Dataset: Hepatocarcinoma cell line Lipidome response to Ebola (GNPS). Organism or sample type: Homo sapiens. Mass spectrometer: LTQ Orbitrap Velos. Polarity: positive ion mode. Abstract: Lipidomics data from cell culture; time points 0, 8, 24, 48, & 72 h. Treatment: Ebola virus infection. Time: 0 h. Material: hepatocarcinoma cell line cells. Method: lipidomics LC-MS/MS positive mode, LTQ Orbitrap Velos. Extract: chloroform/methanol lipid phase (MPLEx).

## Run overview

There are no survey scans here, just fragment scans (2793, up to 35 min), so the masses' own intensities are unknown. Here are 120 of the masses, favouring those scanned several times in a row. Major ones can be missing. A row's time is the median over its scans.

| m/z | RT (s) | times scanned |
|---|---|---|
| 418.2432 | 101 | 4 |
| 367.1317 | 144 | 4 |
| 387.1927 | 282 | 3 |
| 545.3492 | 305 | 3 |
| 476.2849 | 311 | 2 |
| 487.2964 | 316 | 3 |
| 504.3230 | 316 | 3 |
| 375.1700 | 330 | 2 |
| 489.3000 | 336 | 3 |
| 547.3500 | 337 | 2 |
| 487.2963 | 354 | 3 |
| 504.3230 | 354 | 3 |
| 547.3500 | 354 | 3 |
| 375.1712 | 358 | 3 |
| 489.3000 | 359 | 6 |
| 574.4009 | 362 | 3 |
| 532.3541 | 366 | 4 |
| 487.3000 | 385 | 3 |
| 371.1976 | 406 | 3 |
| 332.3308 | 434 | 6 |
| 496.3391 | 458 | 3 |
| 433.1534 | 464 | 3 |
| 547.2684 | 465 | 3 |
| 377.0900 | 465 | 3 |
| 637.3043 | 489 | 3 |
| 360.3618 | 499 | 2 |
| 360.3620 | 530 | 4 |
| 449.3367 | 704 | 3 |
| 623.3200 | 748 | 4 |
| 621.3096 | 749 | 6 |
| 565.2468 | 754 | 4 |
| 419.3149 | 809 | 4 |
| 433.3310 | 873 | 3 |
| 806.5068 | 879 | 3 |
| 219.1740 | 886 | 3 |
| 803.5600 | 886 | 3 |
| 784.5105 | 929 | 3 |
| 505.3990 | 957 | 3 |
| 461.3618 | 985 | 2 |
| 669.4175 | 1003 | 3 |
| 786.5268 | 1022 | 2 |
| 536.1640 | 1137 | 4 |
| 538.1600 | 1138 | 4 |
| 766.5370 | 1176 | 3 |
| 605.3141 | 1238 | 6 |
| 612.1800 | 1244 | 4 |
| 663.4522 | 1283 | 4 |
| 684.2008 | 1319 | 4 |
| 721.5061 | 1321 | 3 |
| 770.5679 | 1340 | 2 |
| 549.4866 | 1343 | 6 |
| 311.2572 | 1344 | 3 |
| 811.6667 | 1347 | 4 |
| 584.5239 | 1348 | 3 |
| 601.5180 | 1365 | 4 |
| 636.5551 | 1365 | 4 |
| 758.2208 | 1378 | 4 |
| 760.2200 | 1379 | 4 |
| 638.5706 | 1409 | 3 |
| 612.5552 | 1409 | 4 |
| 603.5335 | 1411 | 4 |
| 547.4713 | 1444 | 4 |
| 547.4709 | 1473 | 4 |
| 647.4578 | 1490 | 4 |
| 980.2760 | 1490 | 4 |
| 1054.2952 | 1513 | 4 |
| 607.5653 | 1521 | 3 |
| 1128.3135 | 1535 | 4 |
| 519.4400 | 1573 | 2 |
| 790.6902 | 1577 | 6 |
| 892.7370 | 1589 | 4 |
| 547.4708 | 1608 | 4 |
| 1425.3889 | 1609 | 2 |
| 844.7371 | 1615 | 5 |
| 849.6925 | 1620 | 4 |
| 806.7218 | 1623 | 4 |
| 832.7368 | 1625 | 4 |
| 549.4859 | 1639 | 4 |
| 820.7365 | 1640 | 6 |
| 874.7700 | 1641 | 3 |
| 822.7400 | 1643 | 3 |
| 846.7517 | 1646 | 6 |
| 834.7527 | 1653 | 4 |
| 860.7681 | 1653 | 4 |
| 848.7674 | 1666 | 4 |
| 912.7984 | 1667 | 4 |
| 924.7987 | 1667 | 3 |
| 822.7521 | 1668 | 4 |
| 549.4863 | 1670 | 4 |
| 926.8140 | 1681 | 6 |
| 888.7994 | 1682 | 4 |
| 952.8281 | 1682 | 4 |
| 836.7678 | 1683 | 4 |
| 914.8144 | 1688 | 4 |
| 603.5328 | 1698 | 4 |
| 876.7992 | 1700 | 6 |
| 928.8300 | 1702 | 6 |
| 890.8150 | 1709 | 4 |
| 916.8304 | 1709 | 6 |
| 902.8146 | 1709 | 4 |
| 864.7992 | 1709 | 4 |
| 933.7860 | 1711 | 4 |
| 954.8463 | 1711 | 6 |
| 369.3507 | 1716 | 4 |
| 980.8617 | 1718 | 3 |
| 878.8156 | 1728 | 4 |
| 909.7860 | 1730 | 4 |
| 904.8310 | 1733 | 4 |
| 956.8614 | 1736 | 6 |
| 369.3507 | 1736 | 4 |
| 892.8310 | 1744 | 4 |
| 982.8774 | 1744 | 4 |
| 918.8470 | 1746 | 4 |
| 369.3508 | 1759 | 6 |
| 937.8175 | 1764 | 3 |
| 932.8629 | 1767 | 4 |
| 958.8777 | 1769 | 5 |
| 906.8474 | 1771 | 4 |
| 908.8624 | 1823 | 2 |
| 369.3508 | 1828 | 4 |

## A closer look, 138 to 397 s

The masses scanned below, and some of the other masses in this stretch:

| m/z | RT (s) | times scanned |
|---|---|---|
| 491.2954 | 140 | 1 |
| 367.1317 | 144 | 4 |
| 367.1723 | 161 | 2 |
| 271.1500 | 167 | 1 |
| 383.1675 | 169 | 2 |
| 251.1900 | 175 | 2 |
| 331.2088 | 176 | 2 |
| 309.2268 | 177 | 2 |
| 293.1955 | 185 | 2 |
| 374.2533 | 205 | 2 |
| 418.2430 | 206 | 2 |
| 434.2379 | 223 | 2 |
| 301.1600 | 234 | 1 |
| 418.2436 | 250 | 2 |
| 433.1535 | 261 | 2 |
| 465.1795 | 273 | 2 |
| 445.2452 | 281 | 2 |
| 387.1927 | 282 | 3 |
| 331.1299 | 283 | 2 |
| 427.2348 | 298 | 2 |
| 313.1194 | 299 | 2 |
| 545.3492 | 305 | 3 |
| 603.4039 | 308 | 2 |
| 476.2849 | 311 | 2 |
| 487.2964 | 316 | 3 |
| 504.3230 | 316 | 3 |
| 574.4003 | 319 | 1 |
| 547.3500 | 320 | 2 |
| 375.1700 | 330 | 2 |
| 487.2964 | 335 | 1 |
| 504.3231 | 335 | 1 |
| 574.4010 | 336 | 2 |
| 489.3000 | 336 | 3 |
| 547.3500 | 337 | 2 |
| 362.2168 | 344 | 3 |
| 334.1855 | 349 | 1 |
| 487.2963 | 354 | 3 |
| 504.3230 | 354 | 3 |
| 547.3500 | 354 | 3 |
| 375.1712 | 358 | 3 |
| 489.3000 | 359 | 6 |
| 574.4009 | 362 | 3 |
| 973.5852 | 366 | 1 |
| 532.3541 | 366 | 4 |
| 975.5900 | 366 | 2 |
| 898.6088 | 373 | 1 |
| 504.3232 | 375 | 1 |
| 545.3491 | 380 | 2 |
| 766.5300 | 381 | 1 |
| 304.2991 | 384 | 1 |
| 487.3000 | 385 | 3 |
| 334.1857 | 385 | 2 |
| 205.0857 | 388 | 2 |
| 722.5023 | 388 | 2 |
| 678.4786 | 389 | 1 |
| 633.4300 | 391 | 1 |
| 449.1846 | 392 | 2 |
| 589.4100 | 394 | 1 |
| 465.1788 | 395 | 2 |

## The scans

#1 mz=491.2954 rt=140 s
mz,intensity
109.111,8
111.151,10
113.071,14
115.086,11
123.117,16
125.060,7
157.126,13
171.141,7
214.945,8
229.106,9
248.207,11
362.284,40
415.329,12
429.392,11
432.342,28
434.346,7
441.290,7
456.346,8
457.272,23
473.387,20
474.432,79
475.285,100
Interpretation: Fragments with one fitting formula: 125.060 C7H9O2+, 123.117 C9H15+, 113.071 C5H9N2O+. Formula: undetermined. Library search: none.

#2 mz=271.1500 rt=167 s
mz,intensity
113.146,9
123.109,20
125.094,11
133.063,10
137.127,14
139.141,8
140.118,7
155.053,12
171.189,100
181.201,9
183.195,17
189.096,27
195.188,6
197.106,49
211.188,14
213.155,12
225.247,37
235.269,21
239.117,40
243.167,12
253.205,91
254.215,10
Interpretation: Losses from the precursor: C6H10O4 to 125.094. Fragments with one fitting formula: 140.118 C7H14N3+. Formula: undetermined. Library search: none.

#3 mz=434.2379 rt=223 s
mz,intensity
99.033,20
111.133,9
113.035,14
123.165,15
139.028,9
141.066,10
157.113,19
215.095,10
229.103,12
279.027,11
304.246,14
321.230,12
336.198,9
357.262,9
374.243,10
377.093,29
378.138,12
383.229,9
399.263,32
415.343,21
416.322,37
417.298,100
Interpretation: Fragments with one fitting formula: 141.066 C6H9N2O2+, 113.035 C4H5N2O2+. Formula: undetermined. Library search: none.

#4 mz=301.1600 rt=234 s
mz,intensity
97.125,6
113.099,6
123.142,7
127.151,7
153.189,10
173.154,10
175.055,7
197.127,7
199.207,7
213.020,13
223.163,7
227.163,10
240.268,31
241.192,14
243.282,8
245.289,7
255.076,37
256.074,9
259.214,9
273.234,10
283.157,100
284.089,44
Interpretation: Formula: undetermined. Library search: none.

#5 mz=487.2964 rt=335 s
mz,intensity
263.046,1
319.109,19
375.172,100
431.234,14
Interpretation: Tentatively CC(C)(C)c1cc2c(c(C(C)(C)C)c1)OP(=O)(O)Oc1c(cc(C(C)(C)C)cc1C(C)(C)C)C2 (C29H43O4P, [M+H]+). Class: Organic phosphoric acids and derivatives.
Possible structures for C29H43O4P [M+H]+ (probability): CC(C)(C)c1cc2c(c(C(C)(C)C)c1)OP(=O)(O)Oc1c(cc(C(C)(C)C)cc1C(C)(C)C)C2: 0.54; CC(C)(C)c1ccc2c(C(C)(C)C)c1Cc1c(C(C)(C)C)ccc(c1C(C)(C)C)OP(=O)(O)O2: 0.04; COP1(=O)Oc2c(cc(C(C)(C)C)cc2C(C)(C)C)-c2cc(C(C)(C)C)cc(C(C)(C)C)c2O1: 0.04; CC(C)(C)c1cc2c(c(C(C)(C)C)c1)Cc1c(cc(C(C)(C)C)cc1C(C)(C)C)OP(=O)(O)O2: 0.04; none of these: 0.34
Annotated peaks: 319.109 = C17H20O4P+; 375.172 = C21H28O4P+; 431.234 = C25H36O4P+ loss of C4H8

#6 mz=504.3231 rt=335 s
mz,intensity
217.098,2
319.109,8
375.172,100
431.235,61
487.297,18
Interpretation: Comes out with scan 5, and together they fit one molecule, C29H43O4P, as [M+H]+ there and [M+NH4]+ here. That would make the ion C29H47NO4P+.
Possible structures for C29H43O4P [M+NH4]+ (probability): CC(C)(C)c1cc2c(c(C(C)(C)C)c1)OP(=O)(O)Oc1c(cc(C(C)(C)C)cc1C(C)(C)C)C2: 0.47; none of these: 0.53
Annotated peaks: 319.109 = C17H20O4P+; 375.172 = C21H28O4P+; 431.235 = C25H36O4P+ loss of C4H11N; 487.297 = C29H44O4P+ loss of NH3

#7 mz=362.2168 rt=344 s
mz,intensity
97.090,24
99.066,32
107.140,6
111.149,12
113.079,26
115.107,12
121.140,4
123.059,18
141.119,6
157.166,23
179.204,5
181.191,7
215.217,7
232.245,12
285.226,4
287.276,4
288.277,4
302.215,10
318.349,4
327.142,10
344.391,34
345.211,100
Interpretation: The ion is C17H32NO7+. A better scan would help confirm this.

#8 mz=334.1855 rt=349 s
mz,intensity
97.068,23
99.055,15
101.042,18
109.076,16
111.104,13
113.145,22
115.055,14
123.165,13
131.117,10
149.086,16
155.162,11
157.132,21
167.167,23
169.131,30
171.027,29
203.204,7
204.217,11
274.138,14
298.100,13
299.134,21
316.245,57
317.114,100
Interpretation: Fragments with one fitting formula: 109.076 C6H9N2+, 99.055 C4H7N2O+. Formula: undetermined. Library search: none.

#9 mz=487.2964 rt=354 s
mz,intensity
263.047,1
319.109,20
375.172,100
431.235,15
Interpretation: Tentatively CC(C)(C)c1cc2c(c(C(C)(C)C)c1)OP(=O)(O)Oc1c(cc(C(C)(C)C)cc1C(C)(C)C)C2 (C29H43O4P, [M+H]+). Class: Organic phosphoric acids and derivatives.
Possible structures for C29H43O4P [M+H]+ (probability): CC(C)(C)c1cc2c(c(C(C)(C)C)c1)OP(=O)(O)Oc1c(cc(C(C)(C)C)cc1C(C)(C)C)C2: 0.54; CC(C)(C)c1ccc2c(C(C)(C)C)c1Cc1c(C(C)(C)C)ccc(c1C(C)(C)C)OP(=O)(O)O2: 0.04; COP1(=O)Oc2c(cc(C(C)(C)C)cc2C(C)(C)C)-c2cc(C(C)(C)C)cc(C(C)(C)C)c2O1: 0.04; CC(C)(C)c1cc2c(c(C(C)(C)C)c1)Cc1c(cc(C(C)(C)C)cc1C(C)(C)C)OP(=O)(O)O2: 0.04; none of these: 0.34
Annotated peaks: 319.109 = C17H20O4P+; 375.172 = C21H28O4P+; 431.235 = C25H36O4P+ loss of C4H8

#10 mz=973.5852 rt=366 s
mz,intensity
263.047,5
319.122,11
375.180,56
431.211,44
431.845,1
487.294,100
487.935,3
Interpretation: Tentative composition C58H87O8P2+. A better scan would help confirm this.
Annotated peaks: 263.047 = C13H12O4P+; 319.122 = C14H25O4P2+; 431.211 = C21H37O5P2+; 487.294 = C22H49O7P2+

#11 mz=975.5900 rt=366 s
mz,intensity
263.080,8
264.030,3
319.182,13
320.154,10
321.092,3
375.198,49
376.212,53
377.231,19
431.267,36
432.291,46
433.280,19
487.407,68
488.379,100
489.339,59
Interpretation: Tentative composition C58H87O8P2+. What was isolated is the M+2 isotope of that ion.

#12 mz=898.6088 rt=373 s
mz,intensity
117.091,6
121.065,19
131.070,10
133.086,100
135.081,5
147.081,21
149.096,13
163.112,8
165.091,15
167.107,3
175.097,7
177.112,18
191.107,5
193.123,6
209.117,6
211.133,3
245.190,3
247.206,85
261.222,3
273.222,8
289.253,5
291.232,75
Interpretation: Tentatively CCCCCCCCCc1ccc(OCCOCCOCCOCCOCCOCCOCCOCCOCCOCCOCCOCCOCCOCCOCCO)cc1 or a related isomer (C45H84O16, [M+NH4]+).
Possible structures for C45H84O16 [M+NH4]+ (probability): CCCCCCCCCc1ccc(OCCOCCOCCOCCOCCOCCOCCOCCOCCOCCOCCOCCOCCOCCOCCO)cc1: 0.25; CCCCCC(C)(CC)c1ccc(OCCOCCOCCOCCOCCOCCOCCOCCOCCOCCOCCOCCOCCOCCOCCO)cc1: 0.04; none of these: 0.71
Annotated peaks: 117.091 = C6H13O2+; 121.065 = C8H9O+; 131.070 = C6H11O3+; 133.086 = C6H13O3+; 135.081 = C9H11O+; 147.081 = C10H11O+; 149.096 = C10H13O+; 163.112 = C11H15O+; 165.091 = C10H13O2+; 175.097 = C8H15O4+; 177.112 = C8H17O4+; 191.107 = C12H15O2+; 193.123 = C12H17O2+; 209.117 = C12H17O3+; 247.206 = C17H27O+; 273.222 = C19H29O+; 289.253 = C20H33O+; 291.232 = C19H31O2+

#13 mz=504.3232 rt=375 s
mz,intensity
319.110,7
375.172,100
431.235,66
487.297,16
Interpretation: Tentative composition C29H47NO4P+.
Possible structures for C29H43O4P [M+NH4]+ (probability): CC(C)(C)c1cc2c(c(C(C)(C)C)c1)OP(=O)(O)Oc1c(cc(C(C)(C)C)cc1C(C)(C)C)C2: 0.47; none of these: 0.53
Annotated peaks: 319.110 = C17H20O4P+; 375.172 = C21H28O4P+; 431.235 = C25H36O4P+ loss of C4H11N; 487.297 = C29H44O4P+ loss of NH3

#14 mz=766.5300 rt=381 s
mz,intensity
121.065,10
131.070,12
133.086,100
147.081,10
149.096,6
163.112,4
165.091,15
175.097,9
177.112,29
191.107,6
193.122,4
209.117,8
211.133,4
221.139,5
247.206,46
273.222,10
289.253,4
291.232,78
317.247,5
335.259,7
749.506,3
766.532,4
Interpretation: Tentatively CCCCCCCCCc1ccc(OCCOCCOCCOCCOCCOCCOCCOCCOCCOCCOCCOCCO)cc1 or a related isomer (C39H72O13, [M+NH4]+). Class: Phenol ethers.
Possible structures for C39H72O13 [M+NH4]+ (probability): CCCCCCCCCc1ccc(OCCOCCOCCOCCOCCOCCOCCOCCOCCOCCOCCOCCO)cc1: 0.36; CCC(C)CCC(CC)c1ccc(OCCOCCOCCOCCOCCOCCOCCOCCOCCOCCOCCOCCO)cc1: 0.04; CCCCCCC(C)(C)c1ccc(OCCOCCOCCOCCOCCOCCOCCOCCOCCOCCOCCOCCO)cc1: 0.03; none of these: 0.57
Annotated peaks: 121.065 = C8H9O+; 131.070 = C6H11O3+; 133.086 = C6H13O3+; 147.081 = C10H11O+; 149.096 = C10H13O+; 165.091 = C10H13O2+; 175.097 = C8H15O4+; 177.112 = C8H17O4+; 191.107 = C12H15O2+; 193.122 = C12H17O2+; 209.117 = C12H17O3+; 211.133 = C12H19O3+; 221.139 = C10H21O5+; 247.206 = C17H27O+; 273.222 = C19H29O+; 289.253 = C20H33O+; 291.232 = C19H31O2+; 317.247 = C21H33O2+; 335.259 = C21H35O3+; 766.532 = C39H76NO13+ precursor

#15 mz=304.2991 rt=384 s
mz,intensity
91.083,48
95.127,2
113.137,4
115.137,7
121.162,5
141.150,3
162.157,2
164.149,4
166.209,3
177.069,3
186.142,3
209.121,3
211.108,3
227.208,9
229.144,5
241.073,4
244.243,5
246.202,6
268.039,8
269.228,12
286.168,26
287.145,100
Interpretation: Tentative composition C21H38N+. A better scan would help confirm this.

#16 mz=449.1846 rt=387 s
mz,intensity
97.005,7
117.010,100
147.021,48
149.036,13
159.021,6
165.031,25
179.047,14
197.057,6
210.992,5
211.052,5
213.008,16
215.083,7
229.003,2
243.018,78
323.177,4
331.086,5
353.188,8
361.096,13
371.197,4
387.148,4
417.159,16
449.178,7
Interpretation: Tentative composition C20H35O7P2+.
Annotated peaks: 97.005 = CH6O3P+; 147.021 = C5H8O3P+; 149.036 = C5H10O3P+; 159.021 = C6H8O3P+; 165.031 = C5H10O4P+; 179.047 = C6H12O4P+; 210.992 = C5H9O5P2+; 211.052 = C10H12O3P+; 213.008 = C5H11O5P2+; 215.083 = C10H16O3P+; 243.018 = C6H13O6P2+; 323.177 = C18H28O3P+; 331.086 = C14H21O5P2+; 353.188 = C19H30O4P+ loss of CH5O3P; 361.096 = C15H23O6P2+ loss of C5H12O; 387.148 = C18H29O5P2+ loss of C2H6O2; 417.159 = C19H31O6P2+ loss of CH4O

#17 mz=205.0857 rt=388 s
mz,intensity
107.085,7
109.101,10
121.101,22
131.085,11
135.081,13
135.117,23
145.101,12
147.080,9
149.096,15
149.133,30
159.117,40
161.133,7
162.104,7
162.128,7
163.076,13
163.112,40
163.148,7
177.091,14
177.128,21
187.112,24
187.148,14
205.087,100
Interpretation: The ion is C12H13O3+. A better scan would help confirm this.

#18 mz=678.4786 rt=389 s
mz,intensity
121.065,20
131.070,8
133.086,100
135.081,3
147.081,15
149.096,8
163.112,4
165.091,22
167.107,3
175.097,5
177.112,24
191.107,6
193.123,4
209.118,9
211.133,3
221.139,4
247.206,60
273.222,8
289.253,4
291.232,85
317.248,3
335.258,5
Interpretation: Tentatively CCCCCCCCCc1ccc(OCCOCCOCCOCCOCCOCCOCCOCCOCCOCCO)cc1 or a related isomer (C35H64O11, [M+NH4]+). Class: Phenol ethers.
Possible structures for C35H64O11 [M+NH4]+ (probability): CCCCCCCCCc1ccc(OCCOCCOCCOCCOCCOCCOCCOCCOCCOCCO)cc1: 0.34; CC(C)CC(C)CC(C)c1ccc(OCCOCCOCCOCCOCCOCCOCCOCCOCCOCCO)cc1: 0.06; CCC(C)CCC(CC)c1ccc(OCCOCCOCCOCCOCCOCCOCCOCCOCCOCCO)cc1: 0.06; CCCCCCC(C)(C)c1ccc(OCCOCCOCCOCCOCCOCCOCCOCCOCCOCCO)cc1: 0.04; CC(C)CCCCCCc1ccc(OCCOCCOCCOCCOCCOCCOCCOCCOCCOCCO)cc1: 0.03; none of these: 0.47
Annotated peaks: 121.065 = C8H9O+; 131.070 = C6H11O3+; 133.086 = C6H13O3+; 147.081 = C10H11O+; 149.096 = C10H13O+; 163.112 = C11H15O+; 165.091 = C10H13O2+; 175.097 = C8H15O4+; 177.112 = C8H17O4+; 191.107 = C12H15O2+; 209.118 = C12H17O3+; 247.206 = C17H27O+; 273.222 = C19H29O+; 291.232 = C19H31O2+; 335.258 = C21H35O3+

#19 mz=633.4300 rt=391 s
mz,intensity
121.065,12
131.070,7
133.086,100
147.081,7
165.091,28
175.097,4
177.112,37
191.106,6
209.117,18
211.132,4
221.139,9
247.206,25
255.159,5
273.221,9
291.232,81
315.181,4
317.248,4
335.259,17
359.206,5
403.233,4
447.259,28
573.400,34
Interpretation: Tentative composition C32H61N2O10+.
Possible structures for C32H57NO10 [M+NH4]+ (probability): CCCCCCCCCc1ccc(OCCOCCOCCOCCOCCOCCOCCOCCOC(N)=O)cc1 (in silico): 0.18; none of these: 0.82
Annotated peaks: 121.065 = C8H9O+; 131.070 = C6H11O3+; 133.086 = C6H13O3+; 147.081 = C10H11O+; 165.091 = C10H13O2+; 175.097 = C8H15O4+; 177.112 = C8H17O4+; 191.106 = C12H15O2+; 209.117 = C12H17O3+; 211.132 = C12H19O3+; 221.139 = C10H21O5+; 247.206 = C17H27O+; 255.159 = C14H23O4+; 273.221 = C19H29O+; 291.232 = C19H31O2+; 317.248 = C21H33O2+; 335.259 = C21H35O3+; 359.206 = C18H31O7+; 403.233 = C20H35O8+; 447.259 = C22H39O9+; 573.400 = C31H57O9+ loss of CH4N2O

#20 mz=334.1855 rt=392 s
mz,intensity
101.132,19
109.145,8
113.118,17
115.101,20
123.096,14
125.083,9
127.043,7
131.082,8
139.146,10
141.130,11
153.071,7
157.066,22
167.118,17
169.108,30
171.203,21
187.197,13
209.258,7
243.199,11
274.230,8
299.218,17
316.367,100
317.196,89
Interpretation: Fragments with one fitting formula: 169.108 C7H13N4O+, 167.118 C9H15N2O+. Formula: undetermined. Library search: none.

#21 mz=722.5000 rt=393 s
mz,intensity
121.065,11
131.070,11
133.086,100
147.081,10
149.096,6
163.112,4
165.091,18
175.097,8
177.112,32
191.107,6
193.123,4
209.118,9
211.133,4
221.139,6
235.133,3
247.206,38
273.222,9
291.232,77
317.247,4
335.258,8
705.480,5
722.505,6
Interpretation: Tentatively CCCCCCCCCc1ccc(OCCOCCOCCOCCOCCOCCOCCOCCOCCOCCOCCO)cc1 or a related isomer (C37H68O12, [M+NH4]+). Class: Phenol ethers.
Possible structures for C37H68O12 [M+NH4]+ (probability): CCCCCCCCCc1ccc(OCCOCCOCCOCCOCCOCCOCCOCCOCCOCCOCCO)cc1: 0.39; CCCCCCC(C)(C)c1ccc(OCCOCCOCCOCCOCCOCCOCCOCCOCCOCCOCCO)cc1: 0.05; CCC(C)CCC(CC)c1ccc(OCCOCCOCCOCCOCCOCCOCCOCCOCCOCCOCCO)cc1: 0.05; CCCCCC(C)(CC)c1ccc(OCCOCCOCCOCCOCCOCCOCCOCCOCCOCCOCCO)cc1: 0.04; none of these: 0.47
Annotated peaks: 121.065 = C8H9O+; 131.070 = C6H11O3+; 133.086 = C6H13O3+; 147.081 = C10H11O+; 149.096 = C10H13O+; 163.112 = C11H15O+; 165.091 = C10H13O2+; 175.097 = C8H15O4+; 177.112 = C8H17O4+; 191.107 = C12H15O2+; 209.118 = C12H17O3+; 211.133 = C12H19O3+; 221.139 = C10H21O5+; 247.206 = C17H27O+; 273.222 = C19H29O+; 291.232 = C19H31O2+; 317.247 = C21H33O2+; 335.258 = C21H35O3+; 705.480 = C37H69O12+ loss of NH3; 722.505 = C37H72NO12+ precursor

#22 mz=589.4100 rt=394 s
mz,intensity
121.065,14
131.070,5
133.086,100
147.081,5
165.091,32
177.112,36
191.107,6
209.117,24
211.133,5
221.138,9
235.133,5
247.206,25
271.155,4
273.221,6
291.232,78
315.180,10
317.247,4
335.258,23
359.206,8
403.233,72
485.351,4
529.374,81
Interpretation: Fragments with one fitting formula: 133.086 C6H13O3+, 131.070 C6H11O3+, 121.065 C8H9O+. Possible markers: 133.086 (polyethylene glycol unit). Formula: undetermined. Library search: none.

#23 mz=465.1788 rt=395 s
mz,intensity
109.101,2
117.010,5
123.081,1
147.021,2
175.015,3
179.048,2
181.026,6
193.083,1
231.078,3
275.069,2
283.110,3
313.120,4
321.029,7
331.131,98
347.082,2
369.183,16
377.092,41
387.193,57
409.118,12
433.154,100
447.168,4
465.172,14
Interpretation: Losses from the precursor: CH4O to 433.154, C4H8 to 409.118. Formula candidates: C20H35O8P2+ 0.63. The first would be C20H34O8P2 as [M+H]+. Assuming C20H35O8P2+: peaks explained: 447.168 C20H33O7P2+, 433.154 C19H31O7P2+, 409.118 C16H27O8P2+, 377.092 C15H23O7P2+, 369.183 C19H30O5P+, 321.029 C11H15O7P2+, 313.120 C15H22O5P+, 181.026 C5H10O5P+. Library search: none.

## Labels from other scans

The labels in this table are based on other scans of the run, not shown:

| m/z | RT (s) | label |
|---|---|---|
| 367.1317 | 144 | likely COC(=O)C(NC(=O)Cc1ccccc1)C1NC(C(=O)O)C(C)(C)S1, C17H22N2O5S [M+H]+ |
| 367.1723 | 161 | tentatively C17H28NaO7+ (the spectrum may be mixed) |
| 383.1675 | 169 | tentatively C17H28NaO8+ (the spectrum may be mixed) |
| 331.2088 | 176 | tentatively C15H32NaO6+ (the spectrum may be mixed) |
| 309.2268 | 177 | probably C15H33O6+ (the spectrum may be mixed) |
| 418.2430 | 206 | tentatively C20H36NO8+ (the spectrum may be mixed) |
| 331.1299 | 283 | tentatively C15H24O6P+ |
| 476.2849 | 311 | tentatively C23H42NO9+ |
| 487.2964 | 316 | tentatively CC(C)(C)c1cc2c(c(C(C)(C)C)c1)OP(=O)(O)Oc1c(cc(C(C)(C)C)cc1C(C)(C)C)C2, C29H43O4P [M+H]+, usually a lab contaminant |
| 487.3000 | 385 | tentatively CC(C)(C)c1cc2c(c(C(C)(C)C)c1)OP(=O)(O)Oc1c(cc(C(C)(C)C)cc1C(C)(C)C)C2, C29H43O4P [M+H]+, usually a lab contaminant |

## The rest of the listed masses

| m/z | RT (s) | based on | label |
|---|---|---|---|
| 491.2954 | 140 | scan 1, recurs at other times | unlabelled (perhaps background, or a peak's tail) |
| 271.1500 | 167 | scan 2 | unlabelled |
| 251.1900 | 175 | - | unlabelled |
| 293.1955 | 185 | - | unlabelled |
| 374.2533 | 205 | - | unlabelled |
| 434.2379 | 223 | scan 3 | unlabelled |
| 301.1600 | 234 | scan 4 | unlabelled |
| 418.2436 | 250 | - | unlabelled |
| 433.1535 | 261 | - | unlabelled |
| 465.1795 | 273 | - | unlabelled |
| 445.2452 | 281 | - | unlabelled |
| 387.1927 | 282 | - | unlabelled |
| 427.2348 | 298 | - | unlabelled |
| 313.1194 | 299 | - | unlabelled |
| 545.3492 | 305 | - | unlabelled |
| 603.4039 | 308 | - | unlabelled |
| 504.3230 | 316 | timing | probably [M+NH4]+ of the molecule that gives 487.2964 (C29H43O4P), usually a lab contaminant |
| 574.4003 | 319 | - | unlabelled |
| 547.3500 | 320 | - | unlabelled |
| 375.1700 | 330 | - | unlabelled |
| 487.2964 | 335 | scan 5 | tentatively CC(C)(C)c1cc2c(c(C(C)(C)C)c1)OP(=O)(O)Oc1c(cc(C(C)(C)C)cc1C(C)(C)C)C2, C29H43O4P [M+H]+, usually a lab contaminant |
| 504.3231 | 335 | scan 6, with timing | probably [M+NH4]+ of the molecule that gives 487.2964 (C29H43O4P), usually a lab contaminant |
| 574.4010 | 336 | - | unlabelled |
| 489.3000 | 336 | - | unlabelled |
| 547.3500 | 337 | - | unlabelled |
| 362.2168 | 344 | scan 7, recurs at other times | probably C17H32NO7+ (perhaps background, or a peak's tail) |
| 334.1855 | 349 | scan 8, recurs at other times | unlabelled (perhaps background, or a peak's tail) |
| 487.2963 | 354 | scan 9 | tentatively CC(C)(C)c1cc2c(c(C(C)(C)C)c1)OP(=O)(O)Oc1c(cc(C(C)(C)C)cc1C(C)(C)C)C2, C29H43O4P [M+H]+, usually a lab contaminant |
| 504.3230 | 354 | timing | probably [M+NH4]+ of the molecule that gives 487.2963 (C29H43O4P), usually a lab contaminant |
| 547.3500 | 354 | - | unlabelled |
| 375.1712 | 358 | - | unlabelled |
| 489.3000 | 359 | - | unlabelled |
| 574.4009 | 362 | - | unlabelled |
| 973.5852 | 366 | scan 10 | tentatively C58H87O8P2+ |
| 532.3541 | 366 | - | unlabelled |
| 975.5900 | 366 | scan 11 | perhaps an isotope peak of C58H87O8P2+ |
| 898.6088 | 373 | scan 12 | tentatively CCCCCCCCCc1ccc(OCCOCCOCCOCCOCCOCCOCCOCCOCCOCCOCCOCCOCCOCCOCCO)cc1 or an isomer, C45H84O16 [M+NH4]+, usually a lab contaminant |
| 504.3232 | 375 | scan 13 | tentatively C29H47NO4P+ |
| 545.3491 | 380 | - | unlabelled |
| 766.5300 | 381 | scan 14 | tentatively CCCCCCCCCc1ccc(OCCOCCOCCOCCOCCOCCOCCOCCOCCOCCOCCOCCO)cc1 or an isomer, C39H72O13 [M+NH4]+, usually a lab contaminant |
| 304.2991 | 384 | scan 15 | tentatively C21H38N+ |
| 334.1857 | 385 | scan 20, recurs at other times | unlabelled (perhaps background, or a peak's tail) |
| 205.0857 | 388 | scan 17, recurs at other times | probably C12H13O3+ (perhaps background, or a peak's tail) |
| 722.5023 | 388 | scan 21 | tentatively CCCCCCCCCc1ccc(OCCOCCOCCOCCOCCOCCOCCOCCOCCOCCOCCO)cc1 or an isomer, C37H68O12 [M+NH4]+, usually a lab contaminant |
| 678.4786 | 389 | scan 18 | tentatively CCCCCCCCCc1ccc(OCCOCCOCCOCCOCCOCCOCCOCCOCCOCCO)cc1 or an isomer, C35H64O11 [M+NH4]+, usually a lab contaminant |
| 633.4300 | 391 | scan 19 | tentatively C32H61N2O10+ |
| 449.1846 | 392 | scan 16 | tentatively C20H35O7P2+ |
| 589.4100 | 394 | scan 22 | unlabelled |
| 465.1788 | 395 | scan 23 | unlabelled |

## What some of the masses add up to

- At 316 s, 2 masses probably come from one molecule, tentatively CC(C)(C)c1cc2c(c(C(C)(C)C)c1)OP(=O)(O)Oc1c(cc(C(C)(C)C)cc1C(C)(C)C)C2 (C29H43O4P), usually a lab contaminant: 487.2964 [M+H]+ and 504.3230 [M+NH4]+.
- At 335 s, 2 masses probably come from one molecule, tentatively CC(C)(C)c1cc2c(c(C(C)(C)C)c1)OP(=O)(O)Oc1c(cc(C(C)(C)C)cc1C(C)(C)C)C2 (C29H43O4P), usually a lab contaminant: 487.2964 [M+H]+ and 504.3231 [M+NH4]+.
- At 354 s, 2 masses probably come from one molecule, tentatively CC(C)(C)c1cc2c(c(C(C)(C)C)c1)OP(=O)(O)Oc1c(cc(C(C)(C)C)cc1C(C)(C)C)C2 (C29H43O4P), usually a lab contaminant: 487.2963 [M+H]+ and 504.3230 [M+NH4]+.